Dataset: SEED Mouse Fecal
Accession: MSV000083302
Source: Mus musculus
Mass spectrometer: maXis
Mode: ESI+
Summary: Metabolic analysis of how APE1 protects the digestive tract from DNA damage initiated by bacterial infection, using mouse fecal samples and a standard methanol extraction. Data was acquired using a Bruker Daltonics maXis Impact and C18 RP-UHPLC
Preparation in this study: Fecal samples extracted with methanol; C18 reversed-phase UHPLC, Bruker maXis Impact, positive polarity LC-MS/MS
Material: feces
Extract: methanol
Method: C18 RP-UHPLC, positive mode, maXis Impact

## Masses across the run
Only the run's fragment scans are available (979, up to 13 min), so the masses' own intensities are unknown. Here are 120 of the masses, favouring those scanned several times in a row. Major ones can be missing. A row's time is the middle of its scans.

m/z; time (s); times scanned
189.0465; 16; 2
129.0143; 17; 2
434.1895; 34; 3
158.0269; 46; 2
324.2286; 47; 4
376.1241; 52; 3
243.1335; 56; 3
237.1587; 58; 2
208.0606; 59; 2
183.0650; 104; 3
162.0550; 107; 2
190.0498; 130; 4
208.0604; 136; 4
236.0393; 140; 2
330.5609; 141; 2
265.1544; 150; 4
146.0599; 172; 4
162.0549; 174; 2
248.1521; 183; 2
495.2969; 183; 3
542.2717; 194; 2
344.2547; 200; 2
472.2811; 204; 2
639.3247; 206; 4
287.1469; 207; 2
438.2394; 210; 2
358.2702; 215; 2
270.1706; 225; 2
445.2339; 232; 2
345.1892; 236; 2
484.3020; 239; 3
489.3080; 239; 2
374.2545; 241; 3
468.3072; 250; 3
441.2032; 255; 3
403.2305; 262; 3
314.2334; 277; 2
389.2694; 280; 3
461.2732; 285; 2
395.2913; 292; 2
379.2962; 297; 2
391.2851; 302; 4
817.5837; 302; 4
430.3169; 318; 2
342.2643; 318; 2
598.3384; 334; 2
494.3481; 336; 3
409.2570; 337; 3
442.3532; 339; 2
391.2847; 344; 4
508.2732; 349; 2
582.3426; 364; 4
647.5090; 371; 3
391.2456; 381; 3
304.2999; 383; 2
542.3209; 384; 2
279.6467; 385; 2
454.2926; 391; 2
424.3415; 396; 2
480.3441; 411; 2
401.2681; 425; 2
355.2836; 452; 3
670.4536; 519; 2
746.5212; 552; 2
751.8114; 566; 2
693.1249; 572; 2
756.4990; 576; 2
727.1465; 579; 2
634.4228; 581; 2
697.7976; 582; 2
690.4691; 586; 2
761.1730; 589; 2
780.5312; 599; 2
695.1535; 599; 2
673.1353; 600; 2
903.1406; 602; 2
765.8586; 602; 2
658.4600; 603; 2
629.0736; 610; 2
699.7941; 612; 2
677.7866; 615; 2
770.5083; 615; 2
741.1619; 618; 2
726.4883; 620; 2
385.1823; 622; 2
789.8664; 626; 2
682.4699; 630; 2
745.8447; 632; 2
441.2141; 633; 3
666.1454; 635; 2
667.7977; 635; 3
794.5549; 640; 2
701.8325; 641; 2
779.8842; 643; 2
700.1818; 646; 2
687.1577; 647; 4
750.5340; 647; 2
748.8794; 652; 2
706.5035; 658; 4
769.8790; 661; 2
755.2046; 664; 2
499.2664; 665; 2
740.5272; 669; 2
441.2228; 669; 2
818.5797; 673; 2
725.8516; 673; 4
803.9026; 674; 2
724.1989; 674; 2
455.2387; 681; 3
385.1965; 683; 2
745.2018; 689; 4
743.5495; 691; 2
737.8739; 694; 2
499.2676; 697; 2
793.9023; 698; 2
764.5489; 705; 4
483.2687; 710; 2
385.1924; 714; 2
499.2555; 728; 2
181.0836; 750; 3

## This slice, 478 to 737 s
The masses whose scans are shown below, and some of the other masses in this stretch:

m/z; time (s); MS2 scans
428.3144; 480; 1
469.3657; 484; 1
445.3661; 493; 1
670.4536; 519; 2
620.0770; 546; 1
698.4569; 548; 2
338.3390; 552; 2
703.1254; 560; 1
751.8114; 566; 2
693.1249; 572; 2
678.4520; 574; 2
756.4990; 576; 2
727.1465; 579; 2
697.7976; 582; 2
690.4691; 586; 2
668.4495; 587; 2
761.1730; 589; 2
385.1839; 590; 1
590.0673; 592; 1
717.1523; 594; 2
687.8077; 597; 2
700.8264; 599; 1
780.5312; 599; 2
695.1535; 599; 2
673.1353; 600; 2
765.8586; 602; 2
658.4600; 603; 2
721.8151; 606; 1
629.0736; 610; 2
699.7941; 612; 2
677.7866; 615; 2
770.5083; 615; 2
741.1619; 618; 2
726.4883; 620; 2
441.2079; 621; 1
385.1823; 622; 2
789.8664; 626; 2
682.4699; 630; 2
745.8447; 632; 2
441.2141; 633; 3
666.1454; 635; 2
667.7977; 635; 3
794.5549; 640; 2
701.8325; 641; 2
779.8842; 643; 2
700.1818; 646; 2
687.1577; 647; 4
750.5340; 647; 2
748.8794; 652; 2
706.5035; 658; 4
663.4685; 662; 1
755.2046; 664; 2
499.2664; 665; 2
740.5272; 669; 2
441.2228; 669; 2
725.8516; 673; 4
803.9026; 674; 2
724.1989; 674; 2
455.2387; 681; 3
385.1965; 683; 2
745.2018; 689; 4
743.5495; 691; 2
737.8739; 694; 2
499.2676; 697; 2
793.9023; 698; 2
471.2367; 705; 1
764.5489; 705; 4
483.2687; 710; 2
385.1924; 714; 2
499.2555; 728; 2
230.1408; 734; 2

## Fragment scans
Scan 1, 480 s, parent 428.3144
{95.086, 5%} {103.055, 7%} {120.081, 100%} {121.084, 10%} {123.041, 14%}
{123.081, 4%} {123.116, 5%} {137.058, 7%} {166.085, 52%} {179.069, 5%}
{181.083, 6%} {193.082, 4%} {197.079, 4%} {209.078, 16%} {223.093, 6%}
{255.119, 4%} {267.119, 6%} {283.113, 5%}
Likely formula C27H41NO3 ([M+H]+, ion C27H42NO3+). (p = 0.98). Likely class: Carboxylic acids and derivatives.
Assigned peaks:
m/z 95.086 C7H11+
m/z 103.055 C8H7+
m/z 120.081 C8H10N+
m/z 123.116 C9H15+
m/z 166.085 C9H12NO2+
m/z 179.069 C10H11O3+

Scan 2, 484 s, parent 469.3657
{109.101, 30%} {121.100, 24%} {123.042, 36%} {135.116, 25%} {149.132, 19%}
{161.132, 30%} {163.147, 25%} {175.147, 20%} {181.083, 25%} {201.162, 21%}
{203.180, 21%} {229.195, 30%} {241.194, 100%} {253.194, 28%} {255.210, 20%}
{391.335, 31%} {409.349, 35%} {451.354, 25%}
Likely formula C31H48O3 ([M+H]+, ion C31H49O3+). (p = 0.78). Likely class: Prenol lipids.
Assigned peaks:
m/z 109.101 C8H13+
m/z 121.100 C9H13+
m/z 135.116 C10H15+
m/z 149.132 C11H17+
m/z 161.132 C12H17+
m/z 175.147 C13H19+
m/z 203.180 C15H23+
m/z 229.195 C17H25+
m/z 241.194 C18H25+
m/z 253.194 C19H25+
m/z 255.210 C19H27+
m/z 391.335 C29H43+
m/z 409.349 C29H45O+
m/z 451.354 C31H47O2+

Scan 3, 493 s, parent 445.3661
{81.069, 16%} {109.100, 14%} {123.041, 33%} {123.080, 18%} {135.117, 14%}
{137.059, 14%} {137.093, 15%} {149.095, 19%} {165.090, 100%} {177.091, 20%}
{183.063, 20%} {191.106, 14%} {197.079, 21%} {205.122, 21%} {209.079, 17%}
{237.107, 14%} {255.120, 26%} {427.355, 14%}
Ion formula C29H49O3+; adduct and structure open. (p = 0.92).
Assigned peaks:
m/z 81.069 C6H9+
m/z 109.100 C8H13+
m/z 123.080 C8H11O+
m/z 135.117 C10H15+
m/z 137.059 C8H9O2+
m/z 149.095 C10H13O+
m/z 165.090 C10H13O2+
m/z 177.091 C11H13O2+
m/z 191.106 C12H15O2+
m/z 205.122 C13H17O2+
m/z 427.355 C29H47O2+

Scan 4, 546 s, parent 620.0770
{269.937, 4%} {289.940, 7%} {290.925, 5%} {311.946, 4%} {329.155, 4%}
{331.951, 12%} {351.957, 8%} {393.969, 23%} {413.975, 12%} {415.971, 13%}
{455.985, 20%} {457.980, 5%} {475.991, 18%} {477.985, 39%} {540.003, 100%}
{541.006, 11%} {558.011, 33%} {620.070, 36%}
Reads as inorganic or metal-containing ion. (p = 0.80)

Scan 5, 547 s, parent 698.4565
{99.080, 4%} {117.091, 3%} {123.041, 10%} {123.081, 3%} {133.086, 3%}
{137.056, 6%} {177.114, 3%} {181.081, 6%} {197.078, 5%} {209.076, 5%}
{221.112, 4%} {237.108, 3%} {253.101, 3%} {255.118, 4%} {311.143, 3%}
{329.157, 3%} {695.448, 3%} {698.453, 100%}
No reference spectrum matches. No formula scored well. Low-mass fragments fit 123.081 C8H11O+.

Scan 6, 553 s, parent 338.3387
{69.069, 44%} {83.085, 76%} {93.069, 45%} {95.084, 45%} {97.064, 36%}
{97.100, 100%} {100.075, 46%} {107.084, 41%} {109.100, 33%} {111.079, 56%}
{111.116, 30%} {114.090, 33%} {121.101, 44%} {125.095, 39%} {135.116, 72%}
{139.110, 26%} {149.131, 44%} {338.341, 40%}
Likely formula C22H43NO ([M+H]+, ion C22H44NO+). (p = 0.94).
Assigned peaks:
m/z 69.069 C5H9+
m/z 83.085 C6H11+
m/z 93.069 C7H9+
m/z 97.064 C6H9O+
m/z 97.100 C7H13+
m/z 100.075 C5H10NO+
m/z 109.100 C8H13+
m/z 111.079 C7H11O+
m/z 111.116 C8H15+
m/z 121.101 C9H13+
m/z 135.116 C10H15+
m/z 149.131 C11H17+
m/z 338.341 C22H44NO+ precursor

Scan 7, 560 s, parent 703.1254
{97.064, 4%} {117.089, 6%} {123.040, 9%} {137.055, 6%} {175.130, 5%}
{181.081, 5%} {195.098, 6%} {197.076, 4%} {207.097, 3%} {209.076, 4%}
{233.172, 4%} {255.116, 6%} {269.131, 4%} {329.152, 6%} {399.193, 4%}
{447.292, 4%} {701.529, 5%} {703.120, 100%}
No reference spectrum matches. No formula scored well.

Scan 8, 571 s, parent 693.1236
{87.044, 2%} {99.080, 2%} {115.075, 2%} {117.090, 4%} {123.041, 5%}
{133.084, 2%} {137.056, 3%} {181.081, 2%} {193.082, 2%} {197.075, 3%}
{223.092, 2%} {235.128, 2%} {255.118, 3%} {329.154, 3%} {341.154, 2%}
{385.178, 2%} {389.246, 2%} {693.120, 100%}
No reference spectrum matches. No formula scored well. Low-mass fragments fit 87.044 C4H7O2+.

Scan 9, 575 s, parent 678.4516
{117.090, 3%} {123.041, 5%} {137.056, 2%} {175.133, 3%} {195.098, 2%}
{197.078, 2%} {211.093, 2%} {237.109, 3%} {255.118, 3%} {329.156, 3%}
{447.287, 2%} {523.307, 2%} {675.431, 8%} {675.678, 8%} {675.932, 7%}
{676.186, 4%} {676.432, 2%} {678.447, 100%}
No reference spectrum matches. No formula scored well.

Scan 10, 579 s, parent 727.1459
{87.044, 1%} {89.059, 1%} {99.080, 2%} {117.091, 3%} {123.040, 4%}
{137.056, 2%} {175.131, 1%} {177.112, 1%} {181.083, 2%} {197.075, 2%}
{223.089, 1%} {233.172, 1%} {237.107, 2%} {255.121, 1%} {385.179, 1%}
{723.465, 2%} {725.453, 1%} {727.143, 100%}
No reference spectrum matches. No formula scored well. Low-mass fragments fit 89.059 C4H9O2+, 87.044 C4H7O2+. Commonly read as 89.059 (polyethylene glycol unit), though other structures fit.

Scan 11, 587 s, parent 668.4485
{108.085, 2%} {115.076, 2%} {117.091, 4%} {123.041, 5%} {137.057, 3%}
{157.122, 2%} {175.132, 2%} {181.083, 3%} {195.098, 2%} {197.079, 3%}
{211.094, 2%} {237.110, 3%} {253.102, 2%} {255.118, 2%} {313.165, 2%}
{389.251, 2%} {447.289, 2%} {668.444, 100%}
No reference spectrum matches. No formula scored well. Low-mass fragments fit 115.076 C6H11O2+.

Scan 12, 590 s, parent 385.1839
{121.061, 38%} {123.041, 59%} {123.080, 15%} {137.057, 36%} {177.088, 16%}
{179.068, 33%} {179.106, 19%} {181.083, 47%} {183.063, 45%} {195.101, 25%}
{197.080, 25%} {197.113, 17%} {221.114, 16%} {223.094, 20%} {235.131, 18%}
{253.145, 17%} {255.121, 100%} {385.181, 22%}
Best ion formula, uncertain: C17H30NaO8+. (p = 0.60).
Assigned peaks:
m/z 121.061 C6H10NaO+
m/z 123.080 C8H11O+
m/z 137.057 C6H10NaO2+
m/z 177.088 C9H14NaO2+
m/z 179.068 C8H12NaO3+
m/z 179.106 C11H15O2+
m/z 181.083 C8H14NaO3+
m/z 183.063 C7H12NaO4+
m/z 195.101 C11H15O3+
m/z 197.080 C10H13O4+
m/z 221.114 C11H18NaO3+
m/z 223.094 C10H16NaO4+
m/z 253.145 C14H21O4+
m/z 385.181 C17H30NaO8+ precursor

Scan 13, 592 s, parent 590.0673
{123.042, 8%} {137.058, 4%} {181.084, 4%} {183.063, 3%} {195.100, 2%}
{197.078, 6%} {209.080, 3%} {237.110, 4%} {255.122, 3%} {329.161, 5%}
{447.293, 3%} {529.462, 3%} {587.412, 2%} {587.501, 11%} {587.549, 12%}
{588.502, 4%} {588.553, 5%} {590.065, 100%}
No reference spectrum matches. No formula scored well.

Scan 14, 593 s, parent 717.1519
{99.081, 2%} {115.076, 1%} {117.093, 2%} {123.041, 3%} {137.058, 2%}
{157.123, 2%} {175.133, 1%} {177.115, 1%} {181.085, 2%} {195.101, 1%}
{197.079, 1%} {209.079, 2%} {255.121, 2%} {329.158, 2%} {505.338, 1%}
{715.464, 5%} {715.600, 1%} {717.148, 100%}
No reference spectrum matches. No formula scored well. Low-mass fragments fit 157.123 C9H17O2+, 115.076 C6H11O2+, 99.081 C6H11O+.

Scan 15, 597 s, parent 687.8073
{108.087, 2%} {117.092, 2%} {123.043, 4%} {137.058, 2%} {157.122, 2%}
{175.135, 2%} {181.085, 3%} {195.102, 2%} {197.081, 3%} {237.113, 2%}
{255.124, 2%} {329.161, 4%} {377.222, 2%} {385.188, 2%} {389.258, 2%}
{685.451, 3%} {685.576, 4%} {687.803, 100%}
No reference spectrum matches. No formula scored well. Low-mass fragments fit 117.092 C6H13O2+.

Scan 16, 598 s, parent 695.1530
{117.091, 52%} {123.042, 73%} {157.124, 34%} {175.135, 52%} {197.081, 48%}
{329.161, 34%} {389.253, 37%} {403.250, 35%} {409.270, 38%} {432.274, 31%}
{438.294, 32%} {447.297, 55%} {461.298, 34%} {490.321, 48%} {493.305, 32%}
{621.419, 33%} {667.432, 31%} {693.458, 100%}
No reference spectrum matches. No formula scored well.

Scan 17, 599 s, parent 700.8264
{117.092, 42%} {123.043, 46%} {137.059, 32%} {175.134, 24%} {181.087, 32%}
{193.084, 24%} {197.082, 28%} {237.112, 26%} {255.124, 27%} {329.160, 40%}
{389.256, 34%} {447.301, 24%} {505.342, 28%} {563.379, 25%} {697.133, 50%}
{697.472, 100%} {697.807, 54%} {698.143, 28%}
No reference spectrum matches. No formula scored well. Low-mass fragments fit 117.092 C6H13O2+.

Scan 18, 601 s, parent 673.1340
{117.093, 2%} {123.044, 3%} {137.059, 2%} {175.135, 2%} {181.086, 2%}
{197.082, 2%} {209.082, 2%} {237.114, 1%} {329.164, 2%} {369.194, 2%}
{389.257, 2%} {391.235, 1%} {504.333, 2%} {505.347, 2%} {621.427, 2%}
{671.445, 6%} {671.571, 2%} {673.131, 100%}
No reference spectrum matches. No formula scored well.

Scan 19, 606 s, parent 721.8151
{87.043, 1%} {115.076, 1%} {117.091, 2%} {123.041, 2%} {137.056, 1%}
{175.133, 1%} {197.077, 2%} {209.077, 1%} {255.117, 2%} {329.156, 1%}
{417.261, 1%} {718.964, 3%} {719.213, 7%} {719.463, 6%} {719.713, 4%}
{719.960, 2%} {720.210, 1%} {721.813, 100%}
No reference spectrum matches. No formula scored well. Low-mass fragments fit 87.043 C4H7O2+.

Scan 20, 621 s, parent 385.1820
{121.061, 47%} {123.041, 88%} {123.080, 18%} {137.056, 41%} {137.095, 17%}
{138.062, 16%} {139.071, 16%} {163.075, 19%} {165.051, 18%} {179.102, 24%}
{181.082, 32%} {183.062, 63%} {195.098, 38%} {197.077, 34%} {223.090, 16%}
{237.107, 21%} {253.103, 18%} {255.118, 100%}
Best ion formula, uncertain: C17H30NaO8+. (p = 0.60).
Assigned peaks:
m/z 121.061 C6H10NaO+
m/z 123.080 C8H11O+
m/z 137.056 C6H10NaO2+
m/z 137.095 C7H14NaO+
m/z 163.075 C10H11O2+
m/z 165.051 C7H10NaO3+
m/z 181.082 C8H14NaO3+
m/z 183.062 C7H12NaO4+
m/z 195.098 C9H16NaO3+
m/z 197.077 C8H14NaO4+
m/z 253.103 C11H18NaO5+
m/z 255.118 C11H20NaO5+

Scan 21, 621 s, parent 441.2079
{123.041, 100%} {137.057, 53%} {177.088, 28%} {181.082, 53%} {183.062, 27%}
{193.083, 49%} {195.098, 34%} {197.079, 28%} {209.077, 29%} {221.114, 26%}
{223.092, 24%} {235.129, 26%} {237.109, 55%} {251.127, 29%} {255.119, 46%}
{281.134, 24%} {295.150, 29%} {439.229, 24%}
Likely formula C20H34O9 ([M+Na]+, ion C20H34NaO9+). A better scan would help confirm this. (p = 0.77).
Assigned peaks:
m/z 137.057 C6H10NaO2+
m/z 177.088 C9H14NaO2+
m/z 183.062 C7H12NaO4+
m/z 193.083 C9H14NaO3+
m/z 195.098 C9H16NaO3+
m/z 197.079 C8H14NaO4+
m/z 209.077 C9H14NaO4+
m/z 221.114 C11H18NaO3+
m/z 223.092 C10H16NaO4+
m/z 235.129 C12H20NaO3+
m/z 237.109 C11H18NaO4+
m/z 255.119 C11H20NaO5+
m/z 281.134 C13H22NaO5+
m/z 295.150 C14H24NaO5+

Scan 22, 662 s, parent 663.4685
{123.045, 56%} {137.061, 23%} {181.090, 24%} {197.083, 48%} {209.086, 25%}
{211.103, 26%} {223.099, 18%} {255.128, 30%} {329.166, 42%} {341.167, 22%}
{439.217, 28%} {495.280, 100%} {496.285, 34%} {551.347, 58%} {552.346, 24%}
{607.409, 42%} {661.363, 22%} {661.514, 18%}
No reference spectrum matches. No formula scored well. Losses from the precursor: C4H8 to 607.409.

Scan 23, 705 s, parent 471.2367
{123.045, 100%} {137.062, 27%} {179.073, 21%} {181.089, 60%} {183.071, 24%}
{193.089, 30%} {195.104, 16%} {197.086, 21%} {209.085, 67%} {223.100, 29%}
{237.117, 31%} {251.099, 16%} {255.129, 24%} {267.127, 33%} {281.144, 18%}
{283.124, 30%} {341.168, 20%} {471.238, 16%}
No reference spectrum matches. No formula scored well.

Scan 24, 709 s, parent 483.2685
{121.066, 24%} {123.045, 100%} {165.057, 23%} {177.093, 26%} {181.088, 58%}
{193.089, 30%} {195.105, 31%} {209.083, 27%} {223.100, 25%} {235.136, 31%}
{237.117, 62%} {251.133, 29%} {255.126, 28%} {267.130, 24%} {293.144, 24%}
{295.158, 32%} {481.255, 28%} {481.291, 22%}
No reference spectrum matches. No formula scored well.

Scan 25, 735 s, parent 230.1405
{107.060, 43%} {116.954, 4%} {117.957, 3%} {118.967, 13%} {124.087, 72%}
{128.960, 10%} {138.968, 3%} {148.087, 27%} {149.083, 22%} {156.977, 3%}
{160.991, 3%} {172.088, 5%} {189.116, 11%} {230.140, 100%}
Ion formula C12H16N5+; adduct and structure open. (p = 1.00).
Assigned peaks:
m/z 107.060 C6H7N2+
m/z 124.087 C6H10N3+
m/z 148.087 C8H10N3+
m/z 149.083 C7H9N4+
m/z 172.088 C10H10N3+
m/z 230.140 C12H16N5+ precursor

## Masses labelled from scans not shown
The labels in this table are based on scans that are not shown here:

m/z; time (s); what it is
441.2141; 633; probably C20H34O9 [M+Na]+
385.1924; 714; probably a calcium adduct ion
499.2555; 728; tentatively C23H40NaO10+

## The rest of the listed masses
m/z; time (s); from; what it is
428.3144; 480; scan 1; probably C27H41NO3 [M+H]+
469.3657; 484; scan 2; probably C31H48O3 [M+H]+
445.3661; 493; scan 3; C29H49O3+
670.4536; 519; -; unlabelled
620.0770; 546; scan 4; probably an inorganic or metal-containing ion
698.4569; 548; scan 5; unlabelled
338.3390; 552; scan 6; probably C22H43NO [M+H]+
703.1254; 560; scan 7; unlabelled
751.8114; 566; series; probably a PEG-type polymer or detergent, in a series 44.026 Da apart in neutral mass
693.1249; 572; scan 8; unlabelled
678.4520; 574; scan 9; unlabelled
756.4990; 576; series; probably a PEG-type polymer or detergent, in a series 44.026 Da apart in neutral mass
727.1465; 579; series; probably a PEG-type polymer or detergent, in a series 44.026 Da apart in neutral mass
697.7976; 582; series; probably a PEG-type polymer or detergent, in a series 44.026 Da apart in neutral mass
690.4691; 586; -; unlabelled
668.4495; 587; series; probably a PEG-type polymer or detergent, in a series 44.026 Da apart in neutral mass
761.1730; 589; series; probably a PEG-type polymer or detergent, in a series 44.026 Da apart in neutral mass
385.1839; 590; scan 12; tentatively C17H30NaO8+
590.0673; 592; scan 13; unlabelled
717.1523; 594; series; probably a PEG-type polymer or detergent, in a series 44.026 Da apart in neutral mass
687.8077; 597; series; probably a PEG-type polymer or detergent, in a series 44.026 Da apart in neutral mass
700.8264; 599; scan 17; unlabelled
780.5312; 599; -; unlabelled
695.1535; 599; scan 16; unlabelled
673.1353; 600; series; probably a PEG-type polymer or detergent, in a series 44.026 Da apart in neutral mass
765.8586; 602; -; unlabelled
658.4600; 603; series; probably a PEG-type polymer or detergent, in a series 44.026 Da apart in neutral mass
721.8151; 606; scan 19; unlabelled
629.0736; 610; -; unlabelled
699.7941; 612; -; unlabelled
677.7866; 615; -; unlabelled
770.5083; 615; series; probably a PEG-type polymer or detergent, in a series 44.026 Da apart in neutral mass
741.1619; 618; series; probably a PEG-type polymer or detergent, in a series 44.026 Da apart in neutral mass
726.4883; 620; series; probably a PEG-type polymer or detergent, in a series 44.026 Da apart in neutral mass
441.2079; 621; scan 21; probably C20H34O9 [M+Na]+
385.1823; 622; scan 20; tentatively C17H30NaO8+
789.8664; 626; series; probably a PEG-type polymer or detergent, in a series 44.026 Da apart in neutral mass
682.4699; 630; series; probably a PEG-type polymer or detergent, in a series 44.026 Da apart in neutral mass
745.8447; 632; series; probably a PEG-type polymer or detergent, in a series 44.026 Da apart in neutral mass
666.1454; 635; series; probably a PEG-type polymer or detergent, in a series 44.026 Da apart in neutral mass
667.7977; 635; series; probably a PEG-type polymer or detergent, in a series 44.026 Da apart in neutral mass
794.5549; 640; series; probably a PEG-type polymer or detergent, in a series 44.026 Da apart in neutral mass
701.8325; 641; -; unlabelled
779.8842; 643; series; probably a PEG-type polymer or detergent, in a series 44.026 Da apart in neutral mass
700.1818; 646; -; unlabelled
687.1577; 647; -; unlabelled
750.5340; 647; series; probably a PEG-type polymer or detergent, in a series 44.026 Da apart in neutral mass
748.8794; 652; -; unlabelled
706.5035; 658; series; probably a PEG-type polymer or detergent, in a series 44.026 Da apart in neutral mass
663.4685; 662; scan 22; unlabelled
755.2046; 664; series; probably a PEG-type polymer or detergent, in a series 44.026 Da apart in neutral mass
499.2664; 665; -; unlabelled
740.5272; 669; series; probably a PEG-type polymer or detergent, in a series 44.026 Da apart in neutral mass
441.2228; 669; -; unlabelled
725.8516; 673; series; probably a PEG-type polymer or detergent, in a series 44.026 Da apart in neutral mass
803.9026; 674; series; probably a PEG-type polymer or detergent, in a series 44.026 Da apart in neutral mass
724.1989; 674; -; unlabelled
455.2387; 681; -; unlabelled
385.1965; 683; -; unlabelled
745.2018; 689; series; probably a PEG-type polymer or detergent, in a series 44.026 Da apart in neutral mass
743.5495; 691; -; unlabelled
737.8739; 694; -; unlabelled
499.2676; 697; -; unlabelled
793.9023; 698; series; probably a PEG-type polymer or detergent, in a series 44.026 Da apart in neutral mass
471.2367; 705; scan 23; unlabelled
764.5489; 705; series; probably a PEG-type polymer or detergent, in a series 44.026 Da apart in neutral mass
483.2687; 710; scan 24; unlabelled
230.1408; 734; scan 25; C12H16N5+